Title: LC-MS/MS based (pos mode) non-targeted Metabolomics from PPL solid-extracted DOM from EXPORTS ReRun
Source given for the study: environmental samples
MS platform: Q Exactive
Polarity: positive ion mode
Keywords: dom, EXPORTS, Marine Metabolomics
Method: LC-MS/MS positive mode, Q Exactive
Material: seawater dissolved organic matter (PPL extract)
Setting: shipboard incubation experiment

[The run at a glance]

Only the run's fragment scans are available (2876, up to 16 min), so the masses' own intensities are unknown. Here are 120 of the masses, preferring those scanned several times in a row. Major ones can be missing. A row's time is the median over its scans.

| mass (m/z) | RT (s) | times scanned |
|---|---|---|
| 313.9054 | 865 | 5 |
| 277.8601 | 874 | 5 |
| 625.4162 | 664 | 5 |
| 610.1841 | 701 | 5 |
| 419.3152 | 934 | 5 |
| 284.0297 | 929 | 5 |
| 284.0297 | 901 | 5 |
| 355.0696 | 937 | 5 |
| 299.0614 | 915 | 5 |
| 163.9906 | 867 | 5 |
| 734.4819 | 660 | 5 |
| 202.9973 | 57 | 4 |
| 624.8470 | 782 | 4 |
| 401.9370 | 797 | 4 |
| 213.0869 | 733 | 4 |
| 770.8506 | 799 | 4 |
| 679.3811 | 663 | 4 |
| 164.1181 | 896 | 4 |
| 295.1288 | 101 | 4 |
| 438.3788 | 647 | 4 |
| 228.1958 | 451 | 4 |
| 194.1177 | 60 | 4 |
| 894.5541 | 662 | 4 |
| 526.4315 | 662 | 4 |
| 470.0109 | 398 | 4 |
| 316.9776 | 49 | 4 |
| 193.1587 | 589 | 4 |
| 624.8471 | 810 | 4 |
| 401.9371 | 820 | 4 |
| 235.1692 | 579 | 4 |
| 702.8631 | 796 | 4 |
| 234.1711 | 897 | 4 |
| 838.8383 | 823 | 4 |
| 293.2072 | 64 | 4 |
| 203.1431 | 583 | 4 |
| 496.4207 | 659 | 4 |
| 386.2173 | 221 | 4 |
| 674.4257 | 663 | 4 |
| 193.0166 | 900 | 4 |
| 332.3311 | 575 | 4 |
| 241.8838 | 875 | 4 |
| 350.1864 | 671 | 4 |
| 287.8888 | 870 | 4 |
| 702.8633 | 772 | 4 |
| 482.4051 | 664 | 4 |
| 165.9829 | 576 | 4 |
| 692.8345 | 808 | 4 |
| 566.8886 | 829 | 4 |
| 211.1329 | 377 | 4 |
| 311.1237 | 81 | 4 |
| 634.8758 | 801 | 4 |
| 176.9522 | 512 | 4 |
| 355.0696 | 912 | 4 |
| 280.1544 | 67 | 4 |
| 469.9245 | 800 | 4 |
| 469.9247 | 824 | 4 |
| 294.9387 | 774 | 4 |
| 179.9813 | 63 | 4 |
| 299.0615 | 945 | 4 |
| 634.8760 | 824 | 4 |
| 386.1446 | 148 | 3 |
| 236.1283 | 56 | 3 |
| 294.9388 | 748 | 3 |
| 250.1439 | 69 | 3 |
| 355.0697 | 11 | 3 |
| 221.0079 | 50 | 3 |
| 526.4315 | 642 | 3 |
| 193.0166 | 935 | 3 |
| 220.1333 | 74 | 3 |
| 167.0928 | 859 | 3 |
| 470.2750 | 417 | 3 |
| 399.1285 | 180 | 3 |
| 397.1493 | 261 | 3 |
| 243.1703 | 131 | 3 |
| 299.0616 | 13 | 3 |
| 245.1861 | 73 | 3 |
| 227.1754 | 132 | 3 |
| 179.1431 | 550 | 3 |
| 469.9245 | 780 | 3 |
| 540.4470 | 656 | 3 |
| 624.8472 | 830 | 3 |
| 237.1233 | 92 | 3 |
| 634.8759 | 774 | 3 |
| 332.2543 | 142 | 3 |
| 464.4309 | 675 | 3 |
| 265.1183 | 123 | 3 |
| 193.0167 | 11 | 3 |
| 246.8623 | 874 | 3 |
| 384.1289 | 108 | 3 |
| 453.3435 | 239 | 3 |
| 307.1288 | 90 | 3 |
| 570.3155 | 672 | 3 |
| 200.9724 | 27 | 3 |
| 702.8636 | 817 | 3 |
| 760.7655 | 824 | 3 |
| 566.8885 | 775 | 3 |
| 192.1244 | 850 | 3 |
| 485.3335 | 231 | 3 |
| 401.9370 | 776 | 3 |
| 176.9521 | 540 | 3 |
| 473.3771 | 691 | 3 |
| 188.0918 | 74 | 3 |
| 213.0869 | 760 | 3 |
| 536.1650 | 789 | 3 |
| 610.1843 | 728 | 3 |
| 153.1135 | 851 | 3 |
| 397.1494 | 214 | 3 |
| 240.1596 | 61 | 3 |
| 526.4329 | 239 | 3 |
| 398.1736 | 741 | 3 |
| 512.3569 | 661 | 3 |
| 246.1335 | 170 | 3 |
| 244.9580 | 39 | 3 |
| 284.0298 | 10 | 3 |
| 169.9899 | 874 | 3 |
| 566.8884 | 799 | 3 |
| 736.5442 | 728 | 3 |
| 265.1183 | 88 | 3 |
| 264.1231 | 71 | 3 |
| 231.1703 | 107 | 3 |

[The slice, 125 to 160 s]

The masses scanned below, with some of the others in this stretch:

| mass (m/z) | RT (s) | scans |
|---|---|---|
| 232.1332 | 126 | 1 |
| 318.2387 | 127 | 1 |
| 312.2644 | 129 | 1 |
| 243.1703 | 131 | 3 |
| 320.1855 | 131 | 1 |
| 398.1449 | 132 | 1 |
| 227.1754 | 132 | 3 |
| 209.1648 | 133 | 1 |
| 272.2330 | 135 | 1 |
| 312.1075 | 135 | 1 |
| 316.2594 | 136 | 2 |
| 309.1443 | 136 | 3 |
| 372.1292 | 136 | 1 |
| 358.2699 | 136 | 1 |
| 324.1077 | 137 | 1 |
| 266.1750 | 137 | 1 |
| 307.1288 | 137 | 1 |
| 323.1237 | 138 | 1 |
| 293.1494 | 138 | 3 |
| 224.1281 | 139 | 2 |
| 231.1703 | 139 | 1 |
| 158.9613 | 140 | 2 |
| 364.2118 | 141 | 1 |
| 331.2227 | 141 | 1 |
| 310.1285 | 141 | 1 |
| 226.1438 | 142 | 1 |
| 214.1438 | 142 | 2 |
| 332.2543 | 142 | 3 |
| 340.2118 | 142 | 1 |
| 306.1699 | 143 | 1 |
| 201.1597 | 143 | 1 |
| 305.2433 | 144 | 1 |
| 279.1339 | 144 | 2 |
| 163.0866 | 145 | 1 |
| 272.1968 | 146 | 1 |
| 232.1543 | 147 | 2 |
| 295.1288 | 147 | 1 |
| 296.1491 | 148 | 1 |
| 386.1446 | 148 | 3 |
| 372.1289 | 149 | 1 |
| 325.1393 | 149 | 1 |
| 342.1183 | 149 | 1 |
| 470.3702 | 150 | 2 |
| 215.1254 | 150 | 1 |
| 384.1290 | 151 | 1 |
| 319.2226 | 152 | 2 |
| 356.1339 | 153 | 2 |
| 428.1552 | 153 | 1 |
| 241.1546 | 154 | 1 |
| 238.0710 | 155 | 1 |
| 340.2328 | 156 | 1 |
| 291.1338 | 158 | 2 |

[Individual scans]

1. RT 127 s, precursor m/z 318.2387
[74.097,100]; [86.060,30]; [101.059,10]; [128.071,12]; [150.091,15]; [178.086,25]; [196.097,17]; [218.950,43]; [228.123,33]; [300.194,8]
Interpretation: Tentative composition C15H32N3O4+. (p = 0.54).
Peaks: 150.091: C9H12NO+; 128.071: C6H10NO2+; 101.059: C5H9O2+; 86.060: C4H8NO+; 74.097: C4H12N+

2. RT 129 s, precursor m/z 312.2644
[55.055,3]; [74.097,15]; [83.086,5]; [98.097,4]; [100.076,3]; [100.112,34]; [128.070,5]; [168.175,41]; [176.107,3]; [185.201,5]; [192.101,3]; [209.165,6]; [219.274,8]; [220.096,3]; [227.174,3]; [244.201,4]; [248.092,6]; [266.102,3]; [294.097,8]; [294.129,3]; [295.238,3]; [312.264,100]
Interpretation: Tentative composition C17H34N3O2+. (p = 0.82).
Peaks: 312.264: precursor; 209.165: C12H21N2O+; 185.201: C11H25N2+; 168.175: C11H22N+; 128.070: C6H10NO2+; 100.112: C6H14N+; 100.076: C5H10NO+; 98.097: C6H12N+; 83.086: C6H11+; 74.097: C4H12N+; 55.055: C4H7+

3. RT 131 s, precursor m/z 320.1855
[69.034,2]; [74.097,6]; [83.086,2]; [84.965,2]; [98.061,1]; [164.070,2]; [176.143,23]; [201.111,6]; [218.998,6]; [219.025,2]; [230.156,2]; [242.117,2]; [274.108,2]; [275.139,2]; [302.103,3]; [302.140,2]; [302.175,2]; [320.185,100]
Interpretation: Tentative composition C18H26NO4+. (p = 0.69).
Peaks: 320.185: precursor; 302.175: C18H24NO3+; 242.117: C15H16NO2+; 176.143: C12H18N+; 164.070: C9H10NO2+; 98.061: C5H8NO+; 83.086: C6H11+; 74.097: C4H12N+; 69.034: C4H5O+

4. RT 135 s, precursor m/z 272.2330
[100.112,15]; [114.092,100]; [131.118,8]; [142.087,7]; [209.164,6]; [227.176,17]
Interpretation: Losses from the precursor: C2H7N to 227.176. Ranked ion formulas (unconfirmed): C14H30N3O2+ 0.80. If right, neutral C14H29N3O2, [M+H]+. Under C14H30N3O2+: assigned ions: 227.176 C12H23N2O2+, 209.164 C12H21N2O+, 142.087 C7H12NO2+, 131.118 C6H15N2O+, 114.092 C6H12NO+, 100.112 C6H14N+.

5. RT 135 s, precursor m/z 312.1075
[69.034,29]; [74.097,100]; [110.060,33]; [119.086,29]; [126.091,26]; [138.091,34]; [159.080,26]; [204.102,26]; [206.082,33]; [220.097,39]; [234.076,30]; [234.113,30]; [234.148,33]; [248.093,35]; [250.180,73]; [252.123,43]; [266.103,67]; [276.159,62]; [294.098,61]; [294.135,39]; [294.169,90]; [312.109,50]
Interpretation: Likely formula C14H17NO7 ([M+H]+, ion C14H18NO7+). (p = 0.83).
Peaks: 312.109: precursor; 294.098: C14H16NO6+; 266.103: C13H16NO5+; 248.093: C13H14NO4+; 234.113: C13H16NO3+; 234.076: C12H12NO4+; 220.097: C12H14NO3+; 206.082: C11H12NO3+; 204.102: C12H14NO2+; 159.080: C11H11O+; 138.091: C8H12NO+; 126.091: C7H12NO+; 119.086: C9H11+; 110.060: C6H8NO+; 74.097: C4H12N+; 69.034: C4H5O+
Chance of each structure for C14H17NO7 [M+H]+: O=C(O)CCC(NC(Cc1ccc(O)cc1)C(=O)O)C(=O)O (12%); other (88%)

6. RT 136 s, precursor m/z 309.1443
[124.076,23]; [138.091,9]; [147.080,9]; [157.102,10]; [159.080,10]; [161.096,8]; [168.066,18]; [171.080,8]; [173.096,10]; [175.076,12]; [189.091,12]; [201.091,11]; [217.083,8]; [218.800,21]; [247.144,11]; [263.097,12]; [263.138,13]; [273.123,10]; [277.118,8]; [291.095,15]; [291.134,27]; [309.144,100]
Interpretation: Likely formula C15H20N2O5 ([M+H]+, ion C15H21N2O5+). (p = 0.75).
Peaks: 309.144: precursor; 291.134: C15H19N2O4+; 217.083: C8H13N2O5+; 201.091: C13H13O2+; 189.091: C12H13O2+; 175.076: C11H11O2+; 173.096: C12H13O+; 171.080: C12H11O+; 168.066: C8H10NO3+; 161.096: C11H13O+; 159.080: C11H11O+; 157.102: C12H13+; 147.080: C10H11O+; 138.091: C8H12NO+; 124.076: C7H10NO+

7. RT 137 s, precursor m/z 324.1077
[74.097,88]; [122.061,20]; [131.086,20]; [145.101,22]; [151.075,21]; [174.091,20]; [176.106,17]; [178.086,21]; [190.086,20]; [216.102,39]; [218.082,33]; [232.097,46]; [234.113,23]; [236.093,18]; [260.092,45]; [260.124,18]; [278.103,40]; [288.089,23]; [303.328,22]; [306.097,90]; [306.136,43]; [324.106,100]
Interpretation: Ion formula C15H18NO7+; adduct and structure open. (p = 0.99).
Peaks: 324.106: precursor; 306.097: C15H16NO6+; 278.103: C14H16NO5+; 260.092: C14H14NO4+; 236.093: C12H14NO4+; 234.113: C13H16NO3+; 232.097: C13H14NO3+; 218.082: C12H12NO3+; 216.102: C13H14NO2+; 190.086: C11H12NO2+; 178.086: C10H12NO2+; 174.091: C11H12NO+; 151.075: C9H11O2+; 145.101: C11H13+; 131.086: C10H11+; 122.061: C7H8NO+; 74.097: C4H12N+

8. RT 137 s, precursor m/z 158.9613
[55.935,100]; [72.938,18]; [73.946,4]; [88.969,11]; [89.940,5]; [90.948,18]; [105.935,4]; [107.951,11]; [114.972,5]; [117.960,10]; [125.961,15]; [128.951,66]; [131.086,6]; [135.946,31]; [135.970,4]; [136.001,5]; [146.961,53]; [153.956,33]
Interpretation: Likely salt cluster ion. (p = 0.80)

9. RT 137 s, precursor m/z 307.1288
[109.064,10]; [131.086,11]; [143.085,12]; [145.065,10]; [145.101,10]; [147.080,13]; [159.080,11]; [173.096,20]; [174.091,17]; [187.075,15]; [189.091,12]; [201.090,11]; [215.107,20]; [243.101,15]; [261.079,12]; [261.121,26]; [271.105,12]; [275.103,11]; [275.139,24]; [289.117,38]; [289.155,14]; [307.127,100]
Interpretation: Losses from the precursor: CH4O to 275.103. Small ions: 145.101 C11H13+, 145.065 C10H9O+, 131.086 C10H11+.

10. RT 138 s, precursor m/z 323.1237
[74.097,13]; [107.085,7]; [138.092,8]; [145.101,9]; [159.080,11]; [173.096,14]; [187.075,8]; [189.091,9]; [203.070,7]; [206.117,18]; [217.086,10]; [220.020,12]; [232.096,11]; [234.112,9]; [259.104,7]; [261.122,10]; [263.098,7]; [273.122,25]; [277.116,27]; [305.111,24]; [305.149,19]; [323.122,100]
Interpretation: Small ions: 173.096 C12H13O+, 138.092 C8H12NO+, 107.085 C8H11+, 74.097 C4H12N+.

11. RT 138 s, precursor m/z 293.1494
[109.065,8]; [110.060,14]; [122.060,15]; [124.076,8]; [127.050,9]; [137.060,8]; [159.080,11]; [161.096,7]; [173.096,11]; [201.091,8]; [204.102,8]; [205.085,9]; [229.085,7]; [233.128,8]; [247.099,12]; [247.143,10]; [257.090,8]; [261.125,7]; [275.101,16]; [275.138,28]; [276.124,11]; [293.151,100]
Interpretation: Likely formula C15H20N2O4 ([M+H]+, ion C15H21N2O4+). (p = 0.82).
Peaks: 293.151: precursor; 276.124: C15H18NO4+; 261.125: C14H17N2O3+; 204.102: C12H14NO2+; 201.091: C13H13O2+; 173.096: C12H13O+; 161.096: C11H13O+; 159.080: C11H11O+; 137.060: C8H9O2+; 127.050: C5H7N2O2+; 124.076: C7H10NO+; 122.060: C7H8NO+; 110.060: C6H8NO+; 109.065: C7H9O+

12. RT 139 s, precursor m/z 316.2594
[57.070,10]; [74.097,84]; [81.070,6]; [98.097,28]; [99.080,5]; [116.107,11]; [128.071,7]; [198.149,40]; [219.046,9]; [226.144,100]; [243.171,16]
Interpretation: Tentative composition C16H34N3O3+. Another ion of the same compound would help confirm this. (p = 0.57).
Peaks: 243.171: C12H23N2O3+; 198.149: C11H20NO2+; 128.071: C6H10NO2+; 116.107: C6H14NO+; 99.080: C6H11O+; 98.097: C6H12N+; 81.070: C6H9+; 74.097: C4H12N+; 57.070: C4H9+

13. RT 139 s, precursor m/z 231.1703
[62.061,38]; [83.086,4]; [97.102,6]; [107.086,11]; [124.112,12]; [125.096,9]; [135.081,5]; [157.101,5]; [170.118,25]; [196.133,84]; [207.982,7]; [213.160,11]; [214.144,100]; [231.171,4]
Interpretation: Tentatively N'-(2-hydroxyethyl)nonanediamide, NC(=O)CCCCCCCC(=O)NCCO (C11H22N2O3, [M+H]+). (p = 0.52).
Peaks: 231.171: precursor; 214.144: C11H20NO3+; 213.160: C11H21N2O2+; 196.133: C11H18NO2+; 170.118: C9H16NO2+; 135.081: C9H11O+; 125.096: C8H13O+; 124.112: C8H14N+; 107.086: C8H11+; 97.102: C7H13+; 83.086: C6H11+; 62.061: C2H8NO+
Chance of each structure for C11H22N2O3 [M+H]+: N'-(2-hydroxyethyl)nonanediamide, NC(=O)CCCCCCCC(=O)NCCO (52%); other (48%)

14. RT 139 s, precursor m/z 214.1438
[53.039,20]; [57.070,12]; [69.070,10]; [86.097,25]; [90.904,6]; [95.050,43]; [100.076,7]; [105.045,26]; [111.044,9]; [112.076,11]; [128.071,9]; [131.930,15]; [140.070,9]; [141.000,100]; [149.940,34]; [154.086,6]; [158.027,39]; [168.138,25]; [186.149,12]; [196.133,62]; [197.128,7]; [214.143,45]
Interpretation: Elutes with scan 13, and together they fit one molecule, C11H22N2O3, as [M+H]+ there and [M+H-NH3]+ here. That would make the ion C11H20NO3+.

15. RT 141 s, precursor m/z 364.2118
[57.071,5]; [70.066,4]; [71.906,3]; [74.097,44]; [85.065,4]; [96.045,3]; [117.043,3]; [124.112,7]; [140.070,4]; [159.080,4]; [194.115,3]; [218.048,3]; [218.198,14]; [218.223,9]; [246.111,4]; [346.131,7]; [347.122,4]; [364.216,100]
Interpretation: Small ions: 124.112 C8H14N+, 96.045 C5H6NO+, 85.065 C5H9O+, 74.097 C4H12N+.

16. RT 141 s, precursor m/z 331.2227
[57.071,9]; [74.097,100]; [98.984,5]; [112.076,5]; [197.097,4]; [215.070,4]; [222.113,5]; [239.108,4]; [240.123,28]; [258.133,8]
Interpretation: Small ions: 74.097 C4H12N+. Ranked ion formulas (unconfirmed): C16H31N2O5+ 0.10.

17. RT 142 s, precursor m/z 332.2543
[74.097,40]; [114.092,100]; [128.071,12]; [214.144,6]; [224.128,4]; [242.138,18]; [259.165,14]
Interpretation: Tentative composition C16H34N3O4+. (p = 0.61).
Peaks: 259.165: C12H23N2O4+; 214.144: C11H20NO3+; 128.071: C6H10NO2+; 114.092: C6H12NO+; 74.097: C4H12N+

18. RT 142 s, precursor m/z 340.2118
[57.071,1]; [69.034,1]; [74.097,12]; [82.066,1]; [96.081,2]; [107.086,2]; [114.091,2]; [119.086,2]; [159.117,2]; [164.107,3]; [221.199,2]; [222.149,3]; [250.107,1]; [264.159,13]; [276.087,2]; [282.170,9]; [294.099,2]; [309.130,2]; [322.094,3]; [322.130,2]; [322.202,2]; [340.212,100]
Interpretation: Tentative composition C18H30NO5+. (p = 0.76).
Peaks: 340.212: precursor; 322.202: C18H28NO4+; 282.170: C15H24NO4+; 264.159: C15H22NO3+; 222.149: C13H20NO2+; 164.107: C10H14NO+; 159.117: C12H15+; 119.086: C9H11+; 114.091: C6H12NO+; 107.086: C8H11+; 96.081: C6H10N+; 82.066: C5H8N+; 74.097: C4H12N+; 69.034: C4H5O+; 57.071: C4H9+

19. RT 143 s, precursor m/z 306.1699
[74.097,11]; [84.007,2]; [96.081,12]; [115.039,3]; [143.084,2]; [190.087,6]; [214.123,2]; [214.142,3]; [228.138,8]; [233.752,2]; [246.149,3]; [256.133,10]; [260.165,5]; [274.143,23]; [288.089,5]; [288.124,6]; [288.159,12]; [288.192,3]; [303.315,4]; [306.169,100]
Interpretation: Likely formula C17H23NO4 ([M+H]+, ion C17H24NO4+). (p = 0.81).
Peaks: 306.169: precursor; 288.159: C17H22NO3+; 260.165: C16H22NO2+; 256.133: C16H18NO2+; 246.149: C15H20NO2+; 228.138: C15H18NO+; 214.123: C14H16NO+; 190.087: C11H12NO2+; 115.039: C5H7O3+; 96.081: C6H10N+; 74.097: C4H12N+

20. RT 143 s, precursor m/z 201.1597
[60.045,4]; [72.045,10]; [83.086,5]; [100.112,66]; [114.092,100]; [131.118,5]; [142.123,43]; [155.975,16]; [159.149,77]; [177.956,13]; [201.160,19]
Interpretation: Tentatively N,n'-diacetyl-1,6-diaminohexane, CC(=O)NCCCCCCNC(C)=O (C10H20N2O2, [M+H]+). (p = 0.57). Class: Carboxylic acids and derivatives.
Peaks: 201.160: precursor; 159.149: C8H19N2O+; 142.123: C8H16NO+; 131.118: C6H15N2O+; 114.092: C6H12NO+; 100.112: C6H14N+; 83.086: C6H11+; 72.045: C3H6NO+; 60.045: C2H6NO+
Chance of each structure for C10H20N2O2 [M+H]+: N,n'-diacetyl-1,6-diaminohexane, CC(=O)NCCCCCCNC(C)=O (57%); other (43%)

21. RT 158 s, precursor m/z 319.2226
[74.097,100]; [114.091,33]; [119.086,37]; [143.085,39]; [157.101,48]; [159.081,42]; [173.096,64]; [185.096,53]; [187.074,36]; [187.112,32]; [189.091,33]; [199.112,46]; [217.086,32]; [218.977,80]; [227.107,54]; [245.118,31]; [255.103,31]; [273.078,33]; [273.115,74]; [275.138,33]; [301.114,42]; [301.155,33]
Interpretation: Tentative composition C15H31N2O5+. This scan alone may not settle the call.

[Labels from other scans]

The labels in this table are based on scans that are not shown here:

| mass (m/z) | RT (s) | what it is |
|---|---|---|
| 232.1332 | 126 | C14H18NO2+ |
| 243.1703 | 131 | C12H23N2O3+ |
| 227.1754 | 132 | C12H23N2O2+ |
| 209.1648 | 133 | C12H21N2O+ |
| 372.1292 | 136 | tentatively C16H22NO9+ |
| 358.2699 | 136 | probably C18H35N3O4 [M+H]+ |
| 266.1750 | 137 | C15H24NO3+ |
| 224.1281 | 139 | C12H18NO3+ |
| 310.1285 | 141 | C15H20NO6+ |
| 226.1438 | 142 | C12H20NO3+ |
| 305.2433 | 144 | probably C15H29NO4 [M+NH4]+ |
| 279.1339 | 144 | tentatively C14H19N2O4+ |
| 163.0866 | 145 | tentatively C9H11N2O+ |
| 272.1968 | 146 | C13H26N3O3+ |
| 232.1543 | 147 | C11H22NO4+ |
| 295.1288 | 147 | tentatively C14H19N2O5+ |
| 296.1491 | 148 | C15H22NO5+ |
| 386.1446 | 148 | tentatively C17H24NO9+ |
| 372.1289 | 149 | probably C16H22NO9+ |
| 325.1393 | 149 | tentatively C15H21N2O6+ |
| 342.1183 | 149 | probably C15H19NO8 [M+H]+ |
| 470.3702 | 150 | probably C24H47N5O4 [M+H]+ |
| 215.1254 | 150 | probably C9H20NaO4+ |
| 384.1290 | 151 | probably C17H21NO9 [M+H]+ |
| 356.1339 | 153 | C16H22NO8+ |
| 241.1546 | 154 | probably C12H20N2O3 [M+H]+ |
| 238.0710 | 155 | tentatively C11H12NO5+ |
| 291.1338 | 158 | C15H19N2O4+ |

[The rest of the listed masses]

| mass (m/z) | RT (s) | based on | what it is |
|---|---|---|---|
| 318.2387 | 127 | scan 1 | tentatively C15H32N3O4+ |
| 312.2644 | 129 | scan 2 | tentatively C17H34N3O2+ |
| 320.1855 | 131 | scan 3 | tentatively C18H26NO4+ |
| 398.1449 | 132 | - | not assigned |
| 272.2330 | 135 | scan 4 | not assigned |
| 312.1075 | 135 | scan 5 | probably C14H17NO7 [M+H]+ |
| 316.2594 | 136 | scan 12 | tentatively C16H34N3O3+ |
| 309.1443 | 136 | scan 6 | probably C15H20N2O5 [M+H]+ |
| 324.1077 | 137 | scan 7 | C15H18NO7+ |
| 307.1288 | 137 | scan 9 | not assigned |
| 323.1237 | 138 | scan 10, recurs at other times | not assigned (perhaps background, or a peak's tail) |
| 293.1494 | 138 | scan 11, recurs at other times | probably C15H20N2O4 [M+H]+ (perhaps background, or a peak's tail) |
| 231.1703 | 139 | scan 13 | tentatively N'-(2-hydroxyethyl)nonanediamide, C11H22N2O3 [M+H]+ |
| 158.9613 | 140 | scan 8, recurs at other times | probably a salt cluster ion (perhaps background, or a peak's tail) |
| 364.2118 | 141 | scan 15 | not assigned |
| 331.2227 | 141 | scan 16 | not assigned |
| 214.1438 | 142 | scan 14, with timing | probably [M+H-NH3]+ of the molecule that gives 231.1703 (tentatively N'-(2-hydroxyethyl)nonanediamide) |
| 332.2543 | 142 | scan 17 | tentatively C16H34N3O4+ |
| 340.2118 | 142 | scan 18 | tentatively C18H30NO5+ |
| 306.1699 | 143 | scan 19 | probably C17H23NO4 [M+H]+ |
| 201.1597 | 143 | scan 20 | tentatively N,n'-diacetyl-1,6-diaminohexane, C10H20N2O2 [M+H]+ |
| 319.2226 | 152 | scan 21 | tentatively C15H31N2O5+ |
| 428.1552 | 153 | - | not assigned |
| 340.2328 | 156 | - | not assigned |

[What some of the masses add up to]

- At 139 s, 2 masses probably come from one molecule, tentatively N'-(2-hydroxyethyl)nonanediamide (C11H22N2O3): 231.1703 [M+H]+ and 214.1438 [M+H-NH3]+.